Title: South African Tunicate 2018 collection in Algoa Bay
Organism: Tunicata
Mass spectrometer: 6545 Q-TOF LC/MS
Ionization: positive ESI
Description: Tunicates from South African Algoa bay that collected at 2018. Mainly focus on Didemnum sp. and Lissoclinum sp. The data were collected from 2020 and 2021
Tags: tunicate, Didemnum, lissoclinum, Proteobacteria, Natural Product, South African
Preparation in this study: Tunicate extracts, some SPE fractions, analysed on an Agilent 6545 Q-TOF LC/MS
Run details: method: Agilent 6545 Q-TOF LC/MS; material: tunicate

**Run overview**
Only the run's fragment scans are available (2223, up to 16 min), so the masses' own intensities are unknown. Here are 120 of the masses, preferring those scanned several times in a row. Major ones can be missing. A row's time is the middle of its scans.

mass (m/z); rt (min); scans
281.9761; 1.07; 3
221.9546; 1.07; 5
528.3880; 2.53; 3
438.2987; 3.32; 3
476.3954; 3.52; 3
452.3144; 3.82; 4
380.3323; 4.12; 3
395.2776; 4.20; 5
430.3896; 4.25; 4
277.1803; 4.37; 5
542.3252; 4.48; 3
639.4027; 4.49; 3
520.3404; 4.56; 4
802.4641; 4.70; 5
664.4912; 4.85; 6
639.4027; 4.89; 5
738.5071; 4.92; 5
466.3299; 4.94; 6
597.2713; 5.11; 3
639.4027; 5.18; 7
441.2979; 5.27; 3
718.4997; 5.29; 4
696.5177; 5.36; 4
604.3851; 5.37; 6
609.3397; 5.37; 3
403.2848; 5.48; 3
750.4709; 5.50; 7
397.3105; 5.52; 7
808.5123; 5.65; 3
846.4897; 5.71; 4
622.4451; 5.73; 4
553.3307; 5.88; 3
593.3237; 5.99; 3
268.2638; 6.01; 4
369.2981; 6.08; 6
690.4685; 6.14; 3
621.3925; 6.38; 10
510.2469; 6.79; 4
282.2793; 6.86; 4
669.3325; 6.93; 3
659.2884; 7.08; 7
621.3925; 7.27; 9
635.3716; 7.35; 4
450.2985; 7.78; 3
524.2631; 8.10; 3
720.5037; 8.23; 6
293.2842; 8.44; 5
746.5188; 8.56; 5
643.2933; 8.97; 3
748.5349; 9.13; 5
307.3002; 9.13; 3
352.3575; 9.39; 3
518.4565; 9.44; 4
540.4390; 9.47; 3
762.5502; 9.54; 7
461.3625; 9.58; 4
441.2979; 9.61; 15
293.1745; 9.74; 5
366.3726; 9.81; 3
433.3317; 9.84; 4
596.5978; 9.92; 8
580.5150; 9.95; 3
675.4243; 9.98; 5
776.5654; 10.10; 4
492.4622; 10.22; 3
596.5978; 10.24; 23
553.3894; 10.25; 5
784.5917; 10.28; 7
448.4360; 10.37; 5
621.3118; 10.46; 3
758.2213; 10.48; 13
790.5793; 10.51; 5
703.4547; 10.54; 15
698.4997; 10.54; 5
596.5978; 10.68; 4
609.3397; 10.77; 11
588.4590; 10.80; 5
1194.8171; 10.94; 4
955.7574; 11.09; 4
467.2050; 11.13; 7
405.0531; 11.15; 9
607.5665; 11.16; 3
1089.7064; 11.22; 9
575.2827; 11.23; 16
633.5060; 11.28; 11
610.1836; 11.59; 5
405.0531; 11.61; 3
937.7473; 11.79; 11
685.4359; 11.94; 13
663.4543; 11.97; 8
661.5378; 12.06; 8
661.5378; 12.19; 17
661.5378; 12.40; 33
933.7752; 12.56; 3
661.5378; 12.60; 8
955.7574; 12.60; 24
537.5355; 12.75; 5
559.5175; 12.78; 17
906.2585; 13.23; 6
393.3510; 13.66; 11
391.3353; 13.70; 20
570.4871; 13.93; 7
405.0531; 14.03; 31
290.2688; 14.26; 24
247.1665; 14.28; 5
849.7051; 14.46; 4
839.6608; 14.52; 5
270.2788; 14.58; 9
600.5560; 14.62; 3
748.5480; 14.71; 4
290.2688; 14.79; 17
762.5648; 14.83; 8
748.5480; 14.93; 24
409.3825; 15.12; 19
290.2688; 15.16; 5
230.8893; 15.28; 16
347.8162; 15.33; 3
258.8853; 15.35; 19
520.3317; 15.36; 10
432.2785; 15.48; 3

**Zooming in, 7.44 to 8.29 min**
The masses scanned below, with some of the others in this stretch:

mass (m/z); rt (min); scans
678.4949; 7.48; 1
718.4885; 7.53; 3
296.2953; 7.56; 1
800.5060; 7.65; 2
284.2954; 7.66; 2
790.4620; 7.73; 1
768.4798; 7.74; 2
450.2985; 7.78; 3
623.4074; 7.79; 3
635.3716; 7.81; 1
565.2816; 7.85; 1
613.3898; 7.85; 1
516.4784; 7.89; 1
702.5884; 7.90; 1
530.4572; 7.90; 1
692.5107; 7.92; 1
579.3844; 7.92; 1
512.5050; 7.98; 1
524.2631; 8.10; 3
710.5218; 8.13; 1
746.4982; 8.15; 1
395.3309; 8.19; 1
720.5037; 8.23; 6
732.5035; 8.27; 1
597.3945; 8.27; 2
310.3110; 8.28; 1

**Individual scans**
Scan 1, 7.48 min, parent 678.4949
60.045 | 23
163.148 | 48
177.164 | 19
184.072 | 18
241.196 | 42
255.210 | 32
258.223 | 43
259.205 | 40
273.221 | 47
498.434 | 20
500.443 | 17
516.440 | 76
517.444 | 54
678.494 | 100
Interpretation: Precursor loses C6H10O5 to 516.440. Assigned ions: 517.444 C30H61O6+, 516.440 C33H58NO3+, 273.221 C19H29O+, 258.223 C18H28N+, 241.196 C18H25+, 163.148 C12H19+. Ion formula probably C39H68NO8+.

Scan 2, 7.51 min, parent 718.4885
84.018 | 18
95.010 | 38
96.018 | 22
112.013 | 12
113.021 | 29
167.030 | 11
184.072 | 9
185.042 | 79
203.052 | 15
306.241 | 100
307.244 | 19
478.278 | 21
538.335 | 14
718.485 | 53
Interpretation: Unassigned.

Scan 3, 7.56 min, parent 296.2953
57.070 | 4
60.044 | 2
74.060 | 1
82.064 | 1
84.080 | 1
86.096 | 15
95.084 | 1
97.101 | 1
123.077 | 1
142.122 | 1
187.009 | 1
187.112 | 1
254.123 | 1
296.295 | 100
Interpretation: Assigned product ions: 86.096 C5H12N+, 84.080 C5H10N+, 82.064 C5H8N+, 74.060 C3H8NO+, 60.044 C2H6NO+, 57.070 C4H9+. Ion formula probably C19H38NO+.
Structure candidates for C19H37NO [M+H]+, most likely first: 0.07 1-piperidin-1-yltetradecan-1-one, CCCCCCCCCCCCCC(=O)N1CCCCC1; 0.93 other

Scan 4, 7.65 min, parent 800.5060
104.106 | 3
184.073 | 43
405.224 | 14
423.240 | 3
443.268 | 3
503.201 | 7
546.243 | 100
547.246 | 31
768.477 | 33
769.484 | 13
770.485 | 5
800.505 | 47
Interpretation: Precursor loses CH4O to 768.477. Fragment formulas: 768.477 C41H71NO10P+, 546.243 C25H41NO10P+, 405.224 C16H38O9P+. Ion formula probably C42H75NO11P+.

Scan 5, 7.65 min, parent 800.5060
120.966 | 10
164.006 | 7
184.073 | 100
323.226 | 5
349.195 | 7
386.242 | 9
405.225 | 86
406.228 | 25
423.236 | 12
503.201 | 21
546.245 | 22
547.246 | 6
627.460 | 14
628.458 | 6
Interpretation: Assigned ions: 546.245 C25H41NO10P+, 423.236 C23H35O7+, 349.195 C27H25+. Ion formula probably C42H75NO11P+. Likely class: Glycerophospholipids.

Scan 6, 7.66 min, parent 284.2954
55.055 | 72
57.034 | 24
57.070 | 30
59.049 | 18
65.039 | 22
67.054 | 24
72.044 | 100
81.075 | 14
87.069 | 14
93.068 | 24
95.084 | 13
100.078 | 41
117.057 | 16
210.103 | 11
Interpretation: Assigned ions: 72.044 C3H6NO+, 67.054 C5H7+, 57.070 C4H9+, 55.055 C4H7+. Likely formula C18H37NO ([M+H]+, ion C18H38NO+). Likely class: Fatty Acyls.

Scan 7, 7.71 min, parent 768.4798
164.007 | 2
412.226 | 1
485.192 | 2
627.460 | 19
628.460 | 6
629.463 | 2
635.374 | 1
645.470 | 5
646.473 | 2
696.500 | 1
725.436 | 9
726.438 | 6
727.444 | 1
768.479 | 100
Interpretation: Precursor loses C2H8NO4P to 627.460. Fragments: 725.436 C37H67NaO10P+, 485.192 C21H35NaO9P+. Probably PE 34:3;O2, C39H72NO10P, as [M+Na]+.

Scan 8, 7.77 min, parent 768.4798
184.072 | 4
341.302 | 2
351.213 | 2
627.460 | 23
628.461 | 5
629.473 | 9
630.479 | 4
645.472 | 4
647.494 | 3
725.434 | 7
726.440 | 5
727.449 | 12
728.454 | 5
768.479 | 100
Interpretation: Precursor loses C2H8NO4P to 627.460. Peaks explained: 727.449 C37H69NaO10P+, 725.434 C37H67NaO10P+, 351.213 C18H32NaO5+. Ion formula probably C39H72NNaO10P+.

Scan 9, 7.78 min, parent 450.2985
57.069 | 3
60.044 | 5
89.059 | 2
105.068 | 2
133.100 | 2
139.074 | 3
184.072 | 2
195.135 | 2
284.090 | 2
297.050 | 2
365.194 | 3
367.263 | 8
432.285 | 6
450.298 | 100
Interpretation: Low-mass fragments fit 89.059 C4H9O2+, 60.044 C2H6NO+, 57.069 C4H9+. Commonly read as 89.059 (polyethylene glycol unit), though other structures fit.

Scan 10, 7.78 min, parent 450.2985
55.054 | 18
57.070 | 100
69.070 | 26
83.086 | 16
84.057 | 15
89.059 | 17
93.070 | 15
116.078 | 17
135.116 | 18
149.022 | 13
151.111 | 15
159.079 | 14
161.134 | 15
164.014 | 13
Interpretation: Low-mass fragments fit 135.116 C10H15+, 89.059 C4H9O2+, 69.070 C5H9+, 57.070 C4H9+, 55.054 C4H7+. Commonly read as 89.059 (polyethylene glycol unit), though other structures fit.

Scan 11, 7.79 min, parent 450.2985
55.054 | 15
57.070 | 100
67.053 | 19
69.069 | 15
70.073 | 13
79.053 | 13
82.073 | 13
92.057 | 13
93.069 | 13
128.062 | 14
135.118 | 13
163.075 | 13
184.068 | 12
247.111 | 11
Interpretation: Low-mass fragments fit 93.069 C7H9+, 79.053 C6H7+, 57.070 C4H9+, 55.054 C4H7+.

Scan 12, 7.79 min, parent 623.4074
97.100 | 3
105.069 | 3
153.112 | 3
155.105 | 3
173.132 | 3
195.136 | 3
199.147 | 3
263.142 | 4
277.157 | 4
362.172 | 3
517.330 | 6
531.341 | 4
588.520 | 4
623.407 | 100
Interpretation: Assigned product ions: 531.341 C33H48NaO4+, 277.157 C18H22NaO+. Ion formula probably C40H56NaO4+.
Structure candidates for C40H56O4 [M+Na]+, most likely first: 0.46 violaxanthin, CC(C=CC=C(C)C=CC12OC1(C)CC(O)CC2(C)C)=CC=CC=C(C)C=CC=C(C)C=CC12OC1(C)CC(O)CC2(C)C; 0.05 5,6-epoxi-capsanthin, CC(C=CC=C(C)C=CC(=O)C1(C)CC(O)CC1(C)C)=CC=CC=C(C)C=CC=C(C)C=CC12OC1(C)CC(O)CC2(C)C; 0.03 9'-cis-neoxanthin, CC(C=C=C1C(C)(C)CC(O)CC1(C)O)=CC=CC(C)=CC=CC=C(C)C=CC=C(C)C=CC12OC1(C)CC(O)CC2(C)C; 0.46 other

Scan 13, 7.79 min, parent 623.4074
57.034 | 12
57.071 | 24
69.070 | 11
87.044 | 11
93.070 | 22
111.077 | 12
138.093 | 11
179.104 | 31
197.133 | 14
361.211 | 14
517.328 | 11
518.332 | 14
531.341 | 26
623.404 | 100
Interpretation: Ion formula probably C40H56NaO4+.
Structure candidates for C40H56O4 [M+Na]+, most likely first: 0.23 capsorubin, CC(C=CC=C(C)C=CC(=O)C1(C)CC(O)CC1(C)C)=CC=CC=C(C)C=CC=C(C)C=CC(=O)C1(C)CC(O)CC1(C)C; 0.77 other

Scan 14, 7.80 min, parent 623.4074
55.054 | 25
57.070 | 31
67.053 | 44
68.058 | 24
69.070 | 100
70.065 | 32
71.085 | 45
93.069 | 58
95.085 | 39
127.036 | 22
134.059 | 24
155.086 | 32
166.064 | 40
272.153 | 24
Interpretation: Low-mass fragments fit 155.086 C12H11+, 95.085 C7H11+, 70.065 C4H8N+, 69.070 C5H9+, 57.070 C4H9+. Commonly read as 70.065 (proline immonium), though other structures fit.

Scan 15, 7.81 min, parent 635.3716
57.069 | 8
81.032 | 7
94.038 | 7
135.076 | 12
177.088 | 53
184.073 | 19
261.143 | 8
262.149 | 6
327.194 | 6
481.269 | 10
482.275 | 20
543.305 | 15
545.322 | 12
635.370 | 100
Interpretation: Low-mass fragments fit 57.069 C4H9+.

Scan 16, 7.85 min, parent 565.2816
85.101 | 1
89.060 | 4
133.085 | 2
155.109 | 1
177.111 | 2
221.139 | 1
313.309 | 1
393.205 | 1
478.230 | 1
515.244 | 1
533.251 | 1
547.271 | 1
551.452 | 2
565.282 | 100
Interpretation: Precursor loses H2O to 547.271. Likely formula C34H36N4O4 ([M+H]+, ion C34H37N4O4+). Likely class: Tetrapyrroles and derivatives. This scan alone may not settle the call.

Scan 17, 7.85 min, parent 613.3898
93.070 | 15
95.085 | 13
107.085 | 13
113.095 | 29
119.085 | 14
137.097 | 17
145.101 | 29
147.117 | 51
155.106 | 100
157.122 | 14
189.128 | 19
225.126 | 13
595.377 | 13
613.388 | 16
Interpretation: Precursor loses H2O to 595.377. Formula candidates: C40H53O5+ 0.75. Top candidate: [M+H]+ of C40H52O5. If C40H53O5+: assigned product ions: 155.106 C9H15O2+, 147.117 C11H15+, 145.101 C11H13+, 113.095 C7H13O+.

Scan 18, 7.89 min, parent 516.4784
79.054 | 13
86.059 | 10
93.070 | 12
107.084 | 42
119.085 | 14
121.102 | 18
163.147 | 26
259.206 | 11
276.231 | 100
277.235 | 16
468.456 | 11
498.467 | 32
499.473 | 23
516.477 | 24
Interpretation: Precursor loses H2O to 498.467. Ion formula probably C34H62NO2+.

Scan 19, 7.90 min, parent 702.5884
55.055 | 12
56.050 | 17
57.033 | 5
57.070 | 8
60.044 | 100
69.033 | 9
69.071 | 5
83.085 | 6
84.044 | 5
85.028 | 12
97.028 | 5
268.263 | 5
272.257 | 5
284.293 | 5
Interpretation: Formula candidates: C40H80NO8+ 0.89. Top candidate: [M+H]+ of C40H79NO8. If C40H80NO8+: assigned ions: 60.044 C2H6NO+, 56.050 C3H6N+.

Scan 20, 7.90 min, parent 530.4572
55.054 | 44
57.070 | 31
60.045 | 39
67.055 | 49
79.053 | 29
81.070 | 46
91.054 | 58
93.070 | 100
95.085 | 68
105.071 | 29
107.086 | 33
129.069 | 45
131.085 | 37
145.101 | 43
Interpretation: Formula candidates: C34H60NO3+ 0.78. Top candidate: [M+H]+ of C34H59NO3. If C34H60NO3+: assigned ions: 95.085 C7H11+, 93.070 C7H9+.

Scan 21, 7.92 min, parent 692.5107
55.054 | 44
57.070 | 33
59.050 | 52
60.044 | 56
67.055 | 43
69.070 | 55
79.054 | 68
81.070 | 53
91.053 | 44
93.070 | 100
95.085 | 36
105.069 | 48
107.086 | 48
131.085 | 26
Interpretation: Low-mass fragments fit 93.070 C7H9+, 81.070 C6H9+, 79.054 C6H7+, 69.070 C5H9+, 60.044 C2H6NO+.

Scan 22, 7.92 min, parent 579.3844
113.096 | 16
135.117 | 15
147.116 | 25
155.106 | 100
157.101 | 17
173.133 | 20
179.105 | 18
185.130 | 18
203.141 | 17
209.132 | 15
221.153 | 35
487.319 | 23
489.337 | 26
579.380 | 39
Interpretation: Low-mass fragments fit 173.133 C13H17+, 157.101 C12H13+, 147.116 C11H15+, 135.117 C10H15+.

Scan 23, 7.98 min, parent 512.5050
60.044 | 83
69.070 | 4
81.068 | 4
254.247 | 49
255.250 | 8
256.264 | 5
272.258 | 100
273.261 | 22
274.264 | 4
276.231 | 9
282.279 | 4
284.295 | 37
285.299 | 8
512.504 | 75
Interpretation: Fragment formulas: 272.258 C16H34NO2+, 254.247 C16H32NO+, 60.044 C2H6NO+. Ion formula probably C32H66NO3+.

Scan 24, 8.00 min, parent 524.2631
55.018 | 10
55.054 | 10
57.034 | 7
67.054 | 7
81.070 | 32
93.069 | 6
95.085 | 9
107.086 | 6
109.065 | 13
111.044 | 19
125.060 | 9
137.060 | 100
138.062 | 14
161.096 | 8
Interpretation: Formula candidates: C30H38NO7+ 0.53. If C30H38NO7+: fragment formulas: 137.060 C8H9O2+, 111.044 C6H7O2+, 109.065 C7H9O+, 81.070 C6H9+, 55.054 C4H7+, 55.018 C3H3O+.

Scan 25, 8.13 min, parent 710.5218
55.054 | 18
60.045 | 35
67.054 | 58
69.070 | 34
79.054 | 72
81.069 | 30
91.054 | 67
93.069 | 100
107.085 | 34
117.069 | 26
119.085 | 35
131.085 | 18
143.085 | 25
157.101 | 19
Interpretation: Fragment formulas: 93.069 C7H9+, 91.054 C7H7+, 79.054 C6H7+, 67.054 C5H7+. A weak lead: HexCer 34:4;O3, C40H71NO9, [M+H]+.

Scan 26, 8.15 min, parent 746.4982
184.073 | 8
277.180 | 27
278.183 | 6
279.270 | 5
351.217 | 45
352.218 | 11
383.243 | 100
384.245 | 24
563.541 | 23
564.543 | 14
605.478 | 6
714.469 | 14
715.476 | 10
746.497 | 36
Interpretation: Precursor loses CH4O to 714.469. Assigned product ions: 714.469 C38H69NO9P+, 605.478 C37H65O6+, 563.541 C37H71O3+, 383.243 C21H35O6+, 351.217 C20H31O5+, 277.180 C17H25O3+. Ion formula probably C39H73NO10P+.

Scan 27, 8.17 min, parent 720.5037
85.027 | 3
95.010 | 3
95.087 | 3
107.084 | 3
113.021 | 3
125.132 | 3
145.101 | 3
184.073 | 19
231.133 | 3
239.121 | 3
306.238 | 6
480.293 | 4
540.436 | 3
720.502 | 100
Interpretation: Low-mass fragments fit 145.101 C11H13+, 125.132 C9H17+.

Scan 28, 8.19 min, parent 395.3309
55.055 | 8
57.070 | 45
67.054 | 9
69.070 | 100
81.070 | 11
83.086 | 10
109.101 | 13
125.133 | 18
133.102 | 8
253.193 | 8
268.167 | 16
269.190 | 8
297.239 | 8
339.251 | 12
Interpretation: Peaks explained: 125.133 C9H17+, 109.101 C8H13+, 83.086 C6H11+, 81.070 C6H9+, 69.070 C5H9+, 57.070 C4H9+. Ion formula probably C28H43O+.

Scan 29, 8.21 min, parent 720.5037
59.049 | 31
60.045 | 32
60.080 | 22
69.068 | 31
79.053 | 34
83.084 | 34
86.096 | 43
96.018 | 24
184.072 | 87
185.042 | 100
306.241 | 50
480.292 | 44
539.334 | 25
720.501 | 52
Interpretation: Low-mass fragments fit 86.096 C5H12N+, 79.053 C6H7+, 60.080 C3H10N+, 60.045 C2H6NO+, 59.049 C3H7O+.

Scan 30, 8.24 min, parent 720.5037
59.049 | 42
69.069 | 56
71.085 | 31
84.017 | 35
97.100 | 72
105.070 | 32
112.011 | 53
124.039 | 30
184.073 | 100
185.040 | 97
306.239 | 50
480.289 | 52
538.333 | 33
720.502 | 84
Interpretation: Low-mass fragments fit 124.039 C6H6NO2+, 105.070 C8H9+, 71.085 C5H11+, 69.069 C5H9+, 59.049 C3H7O+.

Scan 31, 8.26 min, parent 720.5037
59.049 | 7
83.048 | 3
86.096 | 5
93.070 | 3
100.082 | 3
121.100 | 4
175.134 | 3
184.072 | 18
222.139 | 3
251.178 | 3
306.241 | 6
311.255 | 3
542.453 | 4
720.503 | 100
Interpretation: Low-mass fragments fit 93.070 C7H9+, 86.096 C5H12N+, 59.049 C3H7O+.

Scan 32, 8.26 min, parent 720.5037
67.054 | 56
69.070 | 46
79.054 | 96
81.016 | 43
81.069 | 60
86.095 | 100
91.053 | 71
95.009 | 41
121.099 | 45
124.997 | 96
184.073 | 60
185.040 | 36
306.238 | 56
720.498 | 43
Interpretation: Low-mass fragments fit 81.069 C6H9+, 79.054 C6H7+, 69.070 C5H9+, 67.054 C5H7+.

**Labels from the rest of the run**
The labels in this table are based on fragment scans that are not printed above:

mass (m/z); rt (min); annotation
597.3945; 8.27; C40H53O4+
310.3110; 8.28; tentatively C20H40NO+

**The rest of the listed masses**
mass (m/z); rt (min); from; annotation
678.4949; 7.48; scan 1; tentatively C39H68NO8+
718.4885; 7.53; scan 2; not assigned
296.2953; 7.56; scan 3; tentatively C19H38NO+
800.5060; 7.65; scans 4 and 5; tentatively C42H75NO11P+
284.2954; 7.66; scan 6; probably C18H37NO [M+H]+
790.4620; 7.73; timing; probably [M+2Na-H]+ of the molecule that gives 768.4798 (likely PE 34:3;O2)
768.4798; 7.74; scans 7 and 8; likely PE 34:3;O2, C39H72NO10P [M+Na]+
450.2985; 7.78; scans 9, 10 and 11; not assigned
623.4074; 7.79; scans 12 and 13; tentatively C40H56NaO4+
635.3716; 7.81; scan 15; not assigned
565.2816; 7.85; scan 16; probably C34H36N4O4 [M+H]+
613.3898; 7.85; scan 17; not assigned
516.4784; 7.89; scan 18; tentatively C34H62NO2+
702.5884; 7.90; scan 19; not assigned
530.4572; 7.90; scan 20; not assigned
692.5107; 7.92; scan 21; not assigned
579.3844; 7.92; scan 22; not assigned
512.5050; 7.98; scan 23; tentatively C32H66NO3+
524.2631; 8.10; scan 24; not assigned
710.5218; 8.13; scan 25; tentatively HexCer 34:4;O3, C40H71NO9 [M+H]+
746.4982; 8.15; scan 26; tentatively C39H73NO10P+
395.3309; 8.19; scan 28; tentatively C28H43O+
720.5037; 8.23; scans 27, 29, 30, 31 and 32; not assigned
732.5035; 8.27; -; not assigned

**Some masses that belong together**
- At 7.74 min, 2 masses probably come from one molecule, likely PE 34:3;O2 (C39H72NO10P): 768.4798 [M+Na]+ and 790.4620 [M+2Na-H]+.